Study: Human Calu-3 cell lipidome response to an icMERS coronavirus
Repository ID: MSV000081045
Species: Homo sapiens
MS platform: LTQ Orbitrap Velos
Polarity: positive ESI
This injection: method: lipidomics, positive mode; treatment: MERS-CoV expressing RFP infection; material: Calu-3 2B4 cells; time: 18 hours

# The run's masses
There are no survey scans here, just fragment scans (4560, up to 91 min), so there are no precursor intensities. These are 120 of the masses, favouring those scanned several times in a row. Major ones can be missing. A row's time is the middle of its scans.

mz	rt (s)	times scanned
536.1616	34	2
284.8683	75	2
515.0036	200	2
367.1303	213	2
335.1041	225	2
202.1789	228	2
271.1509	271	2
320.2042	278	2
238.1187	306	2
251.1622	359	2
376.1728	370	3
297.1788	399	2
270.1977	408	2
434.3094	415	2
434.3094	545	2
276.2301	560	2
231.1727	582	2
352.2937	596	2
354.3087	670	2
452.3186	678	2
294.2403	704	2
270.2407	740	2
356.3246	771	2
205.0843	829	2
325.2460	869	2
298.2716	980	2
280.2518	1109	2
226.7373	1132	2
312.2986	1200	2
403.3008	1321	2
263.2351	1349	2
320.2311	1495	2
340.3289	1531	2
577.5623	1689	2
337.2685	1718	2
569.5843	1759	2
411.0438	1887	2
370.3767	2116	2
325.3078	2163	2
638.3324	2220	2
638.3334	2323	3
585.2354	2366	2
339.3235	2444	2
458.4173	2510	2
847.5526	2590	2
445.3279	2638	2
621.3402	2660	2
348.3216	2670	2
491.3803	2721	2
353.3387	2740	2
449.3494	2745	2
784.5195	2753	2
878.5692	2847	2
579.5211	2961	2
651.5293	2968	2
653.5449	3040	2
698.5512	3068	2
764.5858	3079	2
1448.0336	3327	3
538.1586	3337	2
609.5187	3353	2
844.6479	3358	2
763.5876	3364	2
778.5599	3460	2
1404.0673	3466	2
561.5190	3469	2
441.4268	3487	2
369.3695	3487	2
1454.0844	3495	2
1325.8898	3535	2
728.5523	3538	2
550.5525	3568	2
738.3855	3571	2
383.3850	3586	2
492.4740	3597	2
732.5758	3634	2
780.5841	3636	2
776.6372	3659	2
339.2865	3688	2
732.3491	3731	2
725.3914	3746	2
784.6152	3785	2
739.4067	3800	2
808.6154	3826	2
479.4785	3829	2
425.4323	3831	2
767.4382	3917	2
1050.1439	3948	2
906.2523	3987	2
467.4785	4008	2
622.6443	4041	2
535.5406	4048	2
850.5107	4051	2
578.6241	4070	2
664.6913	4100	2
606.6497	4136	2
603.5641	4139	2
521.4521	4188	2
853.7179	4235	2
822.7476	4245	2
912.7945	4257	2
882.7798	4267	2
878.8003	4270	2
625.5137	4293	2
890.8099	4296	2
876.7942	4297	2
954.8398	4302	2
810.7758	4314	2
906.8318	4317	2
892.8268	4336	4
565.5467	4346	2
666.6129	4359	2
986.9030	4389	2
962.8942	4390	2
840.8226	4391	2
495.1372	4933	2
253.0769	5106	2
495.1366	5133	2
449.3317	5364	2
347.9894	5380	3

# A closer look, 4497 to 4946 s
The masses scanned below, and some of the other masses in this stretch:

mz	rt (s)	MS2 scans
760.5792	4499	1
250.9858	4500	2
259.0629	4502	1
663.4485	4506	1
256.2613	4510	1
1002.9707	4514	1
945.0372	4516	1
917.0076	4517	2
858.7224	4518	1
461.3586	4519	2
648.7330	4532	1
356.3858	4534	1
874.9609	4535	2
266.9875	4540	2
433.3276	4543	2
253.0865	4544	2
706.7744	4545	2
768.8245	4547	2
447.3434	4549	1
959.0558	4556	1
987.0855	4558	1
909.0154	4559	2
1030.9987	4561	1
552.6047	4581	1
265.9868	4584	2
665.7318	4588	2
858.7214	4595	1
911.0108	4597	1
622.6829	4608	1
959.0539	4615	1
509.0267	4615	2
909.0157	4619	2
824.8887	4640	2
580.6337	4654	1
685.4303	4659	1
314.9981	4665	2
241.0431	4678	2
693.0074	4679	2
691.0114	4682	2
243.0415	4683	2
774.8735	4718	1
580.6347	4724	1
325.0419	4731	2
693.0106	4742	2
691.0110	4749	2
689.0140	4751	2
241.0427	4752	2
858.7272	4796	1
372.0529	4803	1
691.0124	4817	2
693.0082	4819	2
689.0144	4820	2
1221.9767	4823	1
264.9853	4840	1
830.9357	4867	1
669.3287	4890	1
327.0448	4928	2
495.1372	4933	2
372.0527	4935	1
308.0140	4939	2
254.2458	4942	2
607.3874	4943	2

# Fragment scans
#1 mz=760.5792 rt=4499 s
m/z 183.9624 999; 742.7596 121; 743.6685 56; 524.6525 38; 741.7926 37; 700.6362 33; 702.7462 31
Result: The ion is C42H83NO8P+. A better scan would help confirm this.

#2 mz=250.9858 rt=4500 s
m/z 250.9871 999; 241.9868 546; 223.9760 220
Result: Reads as inorganic or metal-containing ion. (p = 0.80)

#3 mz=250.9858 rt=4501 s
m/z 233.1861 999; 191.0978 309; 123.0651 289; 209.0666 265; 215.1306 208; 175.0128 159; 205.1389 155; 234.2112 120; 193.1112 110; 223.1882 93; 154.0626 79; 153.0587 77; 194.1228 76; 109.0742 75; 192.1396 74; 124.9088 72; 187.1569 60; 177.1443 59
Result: Reads as inorganic or metal-containing ion. A better scan would help confirm this. (p = 0.78)

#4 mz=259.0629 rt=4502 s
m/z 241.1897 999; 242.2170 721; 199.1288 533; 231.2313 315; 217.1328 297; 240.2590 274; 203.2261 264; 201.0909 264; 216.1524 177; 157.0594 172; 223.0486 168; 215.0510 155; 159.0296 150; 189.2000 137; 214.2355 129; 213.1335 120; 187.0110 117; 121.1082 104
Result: Not annotated.

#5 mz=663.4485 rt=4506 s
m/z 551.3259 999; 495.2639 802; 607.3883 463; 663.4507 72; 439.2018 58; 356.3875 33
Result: Tentatively Tris(2,4-di-tert-butylphenyl)phosphate, CC(C)(C)c1ccc(OP(=O)(Oc2ccc(C(C)(C)C)cc2C(C)(C)C)Oc2ccc(C(C)(C)C)cc2C(C)(C)C)c(C(C)(C)C)c1 (C42H63O4P, [M+H]+). (p = 0.54). Class: Organic phosphoric acids and derivatives.
Chance of each structure for C42H63O4P [M+H]+: Tris(2,4-di-tert-butylphenyl)phosphate, CC(C)(C)c1ccc(OP(=O)(Oc2ccc(C(C)(C)C)cc2C(C)(C)C)Oc2ccc(C(C)(C)C)cc2C(C)(C)C)c(C(C)(C)C)c1: 0.54; tris(3,5-ditert-butylphenyl) phosphate, CC(C)(C)c1cc(OP(=O)(Oc2cc(C(C)(C)C)cc(C(C)(C)C)c2)Oc2cc(C(C)(C)C)cc(C(C)(C)C)c2)cc(C(C)(C)C)c1: 0.04; not listed: 0.42
Peak formulas, by exact mass: 439.2018: C26H32O4P+; 495.2639: C30H40O4P+; 551.3259: C34H48O4P+; 607.3883: C38H56O4P+ (loss of C4H8); 663.4507: C42H64O4P+ precursor

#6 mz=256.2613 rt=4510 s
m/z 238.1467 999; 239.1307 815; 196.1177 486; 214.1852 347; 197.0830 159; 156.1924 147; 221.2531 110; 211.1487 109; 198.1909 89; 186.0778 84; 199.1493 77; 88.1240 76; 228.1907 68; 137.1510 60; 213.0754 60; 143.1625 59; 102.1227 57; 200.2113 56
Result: Ion formula probably C16H34NO+. Some main peaks are unassigned, so the spectrum may be mixed.

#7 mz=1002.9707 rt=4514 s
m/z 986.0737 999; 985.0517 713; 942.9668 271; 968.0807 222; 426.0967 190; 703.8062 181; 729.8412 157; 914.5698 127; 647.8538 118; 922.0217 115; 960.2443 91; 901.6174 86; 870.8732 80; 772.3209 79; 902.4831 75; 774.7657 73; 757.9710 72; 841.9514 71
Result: Ion formula probably C65H128NO5+. A better scan would help confirm this.

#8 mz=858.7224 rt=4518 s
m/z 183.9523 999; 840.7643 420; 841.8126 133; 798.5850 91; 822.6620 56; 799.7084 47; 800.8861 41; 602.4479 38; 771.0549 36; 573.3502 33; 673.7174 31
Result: Ion formula probably C50H101NO7P+. A better scan would help confirm this.

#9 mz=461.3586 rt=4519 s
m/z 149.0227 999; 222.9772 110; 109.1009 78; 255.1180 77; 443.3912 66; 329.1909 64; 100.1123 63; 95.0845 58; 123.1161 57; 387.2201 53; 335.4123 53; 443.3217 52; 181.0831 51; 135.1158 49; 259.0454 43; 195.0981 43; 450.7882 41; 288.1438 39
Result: Likely formula C29H48O4 ([M+H]+, ion C29H49O4+). A better scan would help confirm this. (p = 0.91).
Chance of each structure for C29H48O4 [M+H]+: 1-O-decyl 2-O-undecyl benzene-1,2-dicarboxylate, CCCCCCCCCCCOC(=O)c1ccccc1C(=O)OCCCCCCCCCC: 0.21; 2-henicosoxycarbonylbenzoic acid, CCCCCCCCCCCCCCCCCCCCCOC(=O)c1ccccc1C(=O)O: 0.10; not listed: 0.69
Peak formulas, by exact mass: 95.0845: C7H11+; 109.1009: C8H13+; 123.1161: C9H15+; 135.1158: C10H15+; 149.0227: C8H5O3+

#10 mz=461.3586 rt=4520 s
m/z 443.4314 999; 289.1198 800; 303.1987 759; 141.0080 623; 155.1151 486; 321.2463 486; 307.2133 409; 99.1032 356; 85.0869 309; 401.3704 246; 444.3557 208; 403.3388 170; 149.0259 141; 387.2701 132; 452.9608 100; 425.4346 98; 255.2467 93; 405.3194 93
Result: The ion is C29H49O4+. A better scan would help confirm this. Some main peaks are unassigned, so the spectrum may be mixed.

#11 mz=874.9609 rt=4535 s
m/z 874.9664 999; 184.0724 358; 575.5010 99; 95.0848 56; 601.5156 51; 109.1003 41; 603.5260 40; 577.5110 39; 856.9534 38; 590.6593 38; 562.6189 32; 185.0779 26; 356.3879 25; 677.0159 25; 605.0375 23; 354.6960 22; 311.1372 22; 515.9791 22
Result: Neutral losses: H2O to 856.9534. Small ions: 109.1003 C8H13+, 95.0848 C7H11+.

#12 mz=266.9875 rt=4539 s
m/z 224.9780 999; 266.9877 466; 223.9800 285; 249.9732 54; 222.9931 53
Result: Reads as inorganic or metal-containing ion. (p = 0.80)

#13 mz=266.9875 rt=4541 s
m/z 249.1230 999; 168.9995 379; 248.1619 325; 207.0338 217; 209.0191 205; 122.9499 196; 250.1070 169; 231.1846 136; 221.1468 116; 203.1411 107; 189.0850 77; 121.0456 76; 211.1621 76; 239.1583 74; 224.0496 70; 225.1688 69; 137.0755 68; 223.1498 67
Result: Reads as inorganic or metal-containing ion. A better scan would help confirm this. (p = 0.78)

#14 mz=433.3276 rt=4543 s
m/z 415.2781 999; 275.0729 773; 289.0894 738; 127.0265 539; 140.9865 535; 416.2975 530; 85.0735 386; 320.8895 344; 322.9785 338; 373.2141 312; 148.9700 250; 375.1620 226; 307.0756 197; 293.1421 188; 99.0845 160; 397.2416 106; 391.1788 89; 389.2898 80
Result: Ion formula probably C27H45O4+. A better scan would help confirm this. Some main peaks are unassigned, so the spectrum may be mixed.

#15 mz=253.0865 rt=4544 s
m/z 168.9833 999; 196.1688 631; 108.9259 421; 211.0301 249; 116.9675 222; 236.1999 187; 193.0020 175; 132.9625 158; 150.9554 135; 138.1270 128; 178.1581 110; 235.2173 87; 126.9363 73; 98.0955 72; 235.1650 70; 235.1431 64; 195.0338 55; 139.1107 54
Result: Unknown.

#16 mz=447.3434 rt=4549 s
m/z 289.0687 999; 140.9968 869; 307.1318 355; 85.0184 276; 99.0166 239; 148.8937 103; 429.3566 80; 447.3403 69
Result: Ion formula probably C28H47O4+. A better scan would help confirm this. Some main peaks are unassigned, so the spectrum may be mixed.

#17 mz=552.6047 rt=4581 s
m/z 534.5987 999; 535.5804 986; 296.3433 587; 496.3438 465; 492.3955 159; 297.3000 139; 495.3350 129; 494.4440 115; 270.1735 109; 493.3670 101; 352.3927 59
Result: Ion formula probably C37H78NO+. A better scan would help confirm this.

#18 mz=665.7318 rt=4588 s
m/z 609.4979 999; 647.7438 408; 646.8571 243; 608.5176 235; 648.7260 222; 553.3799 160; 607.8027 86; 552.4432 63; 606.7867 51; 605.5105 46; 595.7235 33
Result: Reads as inorganic or metal-containing ion. (p = 0.65)

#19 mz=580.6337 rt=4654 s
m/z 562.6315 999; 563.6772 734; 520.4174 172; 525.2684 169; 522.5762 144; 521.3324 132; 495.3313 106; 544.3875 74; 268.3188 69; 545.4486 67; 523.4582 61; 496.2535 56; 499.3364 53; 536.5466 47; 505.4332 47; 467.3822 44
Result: Ion formula probably C39H82NO+. A better scan would help confirm this.

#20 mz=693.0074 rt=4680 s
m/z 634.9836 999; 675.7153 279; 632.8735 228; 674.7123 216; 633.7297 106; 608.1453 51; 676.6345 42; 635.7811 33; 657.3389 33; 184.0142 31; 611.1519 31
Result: Reads as inorganic or metal-containing ion. (p = 0.65)

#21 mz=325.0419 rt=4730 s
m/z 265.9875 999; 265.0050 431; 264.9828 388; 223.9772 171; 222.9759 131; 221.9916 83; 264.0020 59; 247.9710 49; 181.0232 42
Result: Probably not a sample metabolite as such: calcium adduct ion, CaC16H15NO2S+. (p = 0.63)

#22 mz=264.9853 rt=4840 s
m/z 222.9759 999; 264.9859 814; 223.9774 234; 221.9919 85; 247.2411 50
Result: Neutral losses: C2H2O to 222.9759. Candidate ion formulas, none certain: C4H11O9P2+ 0.18.

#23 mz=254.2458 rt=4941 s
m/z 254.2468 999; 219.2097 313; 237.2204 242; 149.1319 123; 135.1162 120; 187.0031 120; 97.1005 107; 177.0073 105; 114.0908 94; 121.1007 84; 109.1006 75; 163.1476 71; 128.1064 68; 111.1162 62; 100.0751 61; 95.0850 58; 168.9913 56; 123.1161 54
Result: Likely formula C16H31NO ([M+H]+, ion C16H32NO+). (p = 0.89).
Peak formulas, by exact mass: 95.0850: C7H11+; 97.1005: C7H13+; 100.0751: C5H10NO+; 109.1006: C8H13+; 111.1162: C8H15+; 114.0908: C6H12NO+; 121.1007: C9H13+; 123.1161: C9H15+; 128.1064: C7H14NO+; 135.1162: C10H15+; 219.2097: C16H27+ (loss of H2O + NH3); 237.2204: C16H29O+ (loss of NH3); 254.2468: C16H32NO+ precursor

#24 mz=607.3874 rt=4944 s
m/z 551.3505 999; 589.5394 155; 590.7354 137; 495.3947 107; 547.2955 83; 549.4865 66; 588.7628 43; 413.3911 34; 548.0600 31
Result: Ion formula probably C38H56O4P+. A better scan would help confirm this. Some main peaks are unassigned, so the spectrum may be mixed.

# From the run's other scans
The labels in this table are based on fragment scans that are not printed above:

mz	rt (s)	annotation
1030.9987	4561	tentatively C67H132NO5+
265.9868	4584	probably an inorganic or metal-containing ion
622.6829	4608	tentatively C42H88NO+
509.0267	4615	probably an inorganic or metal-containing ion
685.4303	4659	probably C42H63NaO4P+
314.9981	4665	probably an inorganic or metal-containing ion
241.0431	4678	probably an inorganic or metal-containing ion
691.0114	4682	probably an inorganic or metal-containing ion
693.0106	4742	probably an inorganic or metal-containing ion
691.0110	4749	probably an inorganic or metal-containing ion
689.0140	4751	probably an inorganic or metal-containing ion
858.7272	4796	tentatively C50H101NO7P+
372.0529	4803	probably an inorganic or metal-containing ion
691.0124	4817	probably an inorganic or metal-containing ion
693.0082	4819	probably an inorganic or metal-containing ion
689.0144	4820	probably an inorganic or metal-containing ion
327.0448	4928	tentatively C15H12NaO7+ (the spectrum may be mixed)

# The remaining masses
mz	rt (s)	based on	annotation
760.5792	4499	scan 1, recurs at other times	probably C42H83NO8P+ (perhaps background, or a peak's tail)
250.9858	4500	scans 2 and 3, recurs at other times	probably an inorganic or metal-containing ion (perhaps background, or a peak's tail)
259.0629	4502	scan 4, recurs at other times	unknown (perhaps background, or a peak's tail)
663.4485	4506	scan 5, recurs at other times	tentatively Tris(2,4-di-tert-butylphenyl)phosphate, C42H63O4P [M+H]+, usually a lab contaminant (perhaps background, or a peak's tail)
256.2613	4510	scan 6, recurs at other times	tentatively C16H34NO+ (the spectrum may be mixed) (perhaps background, or a peak's tail)
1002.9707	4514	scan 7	tentatively C65H128NO5+
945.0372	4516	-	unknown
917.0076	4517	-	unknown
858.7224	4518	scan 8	tentatively C50H101NO7P+
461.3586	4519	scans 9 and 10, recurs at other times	probably C29H48O4 [M+H]+ (perhaps background, or a peak's tail)
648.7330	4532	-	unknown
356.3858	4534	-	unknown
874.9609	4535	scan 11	unknown
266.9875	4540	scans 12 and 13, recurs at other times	probably an inorganic or metal-containing ion (perhaps background, or a peak's tail)
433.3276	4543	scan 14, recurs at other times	tentatively C27H45O4+ (the spectrum may be mixed) (perhaps background, or a peak's tail)
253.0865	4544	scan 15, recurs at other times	unknown (perhaps background, or a peak's tail)
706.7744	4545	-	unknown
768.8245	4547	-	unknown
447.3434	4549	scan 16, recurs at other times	tentatively C28H47O4+ (the spectrum may be mixed) (perhaps background, or a peak's tail)
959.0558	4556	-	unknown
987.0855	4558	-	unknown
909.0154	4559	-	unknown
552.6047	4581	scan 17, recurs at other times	tentatively C37H78NO+ (perhaps background, or a peak's tail)
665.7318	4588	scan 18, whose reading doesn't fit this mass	unknown
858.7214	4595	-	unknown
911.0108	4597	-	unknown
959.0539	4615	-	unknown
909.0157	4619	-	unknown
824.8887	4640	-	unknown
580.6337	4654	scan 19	tentatively C39H82NO+
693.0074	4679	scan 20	probably an inorganic or metal-containing ion
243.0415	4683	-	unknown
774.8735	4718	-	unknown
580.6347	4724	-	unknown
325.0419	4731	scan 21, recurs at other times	probably a calcium adduct ion (perhaps background, or a peak's tail)
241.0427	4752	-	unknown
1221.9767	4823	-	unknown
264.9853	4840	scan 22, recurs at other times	unknown (perhaps background, or a peak's tail)
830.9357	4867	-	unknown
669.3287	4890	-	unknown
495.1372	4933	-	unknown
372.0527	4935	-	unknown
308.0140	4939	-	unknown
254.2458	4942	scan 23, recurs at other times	probably C16H31NO [M+H]+ (perhaps background, or a peak's tail)
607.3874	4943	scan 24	tentatively C38H56O4P+ (the spectrum may be mixed)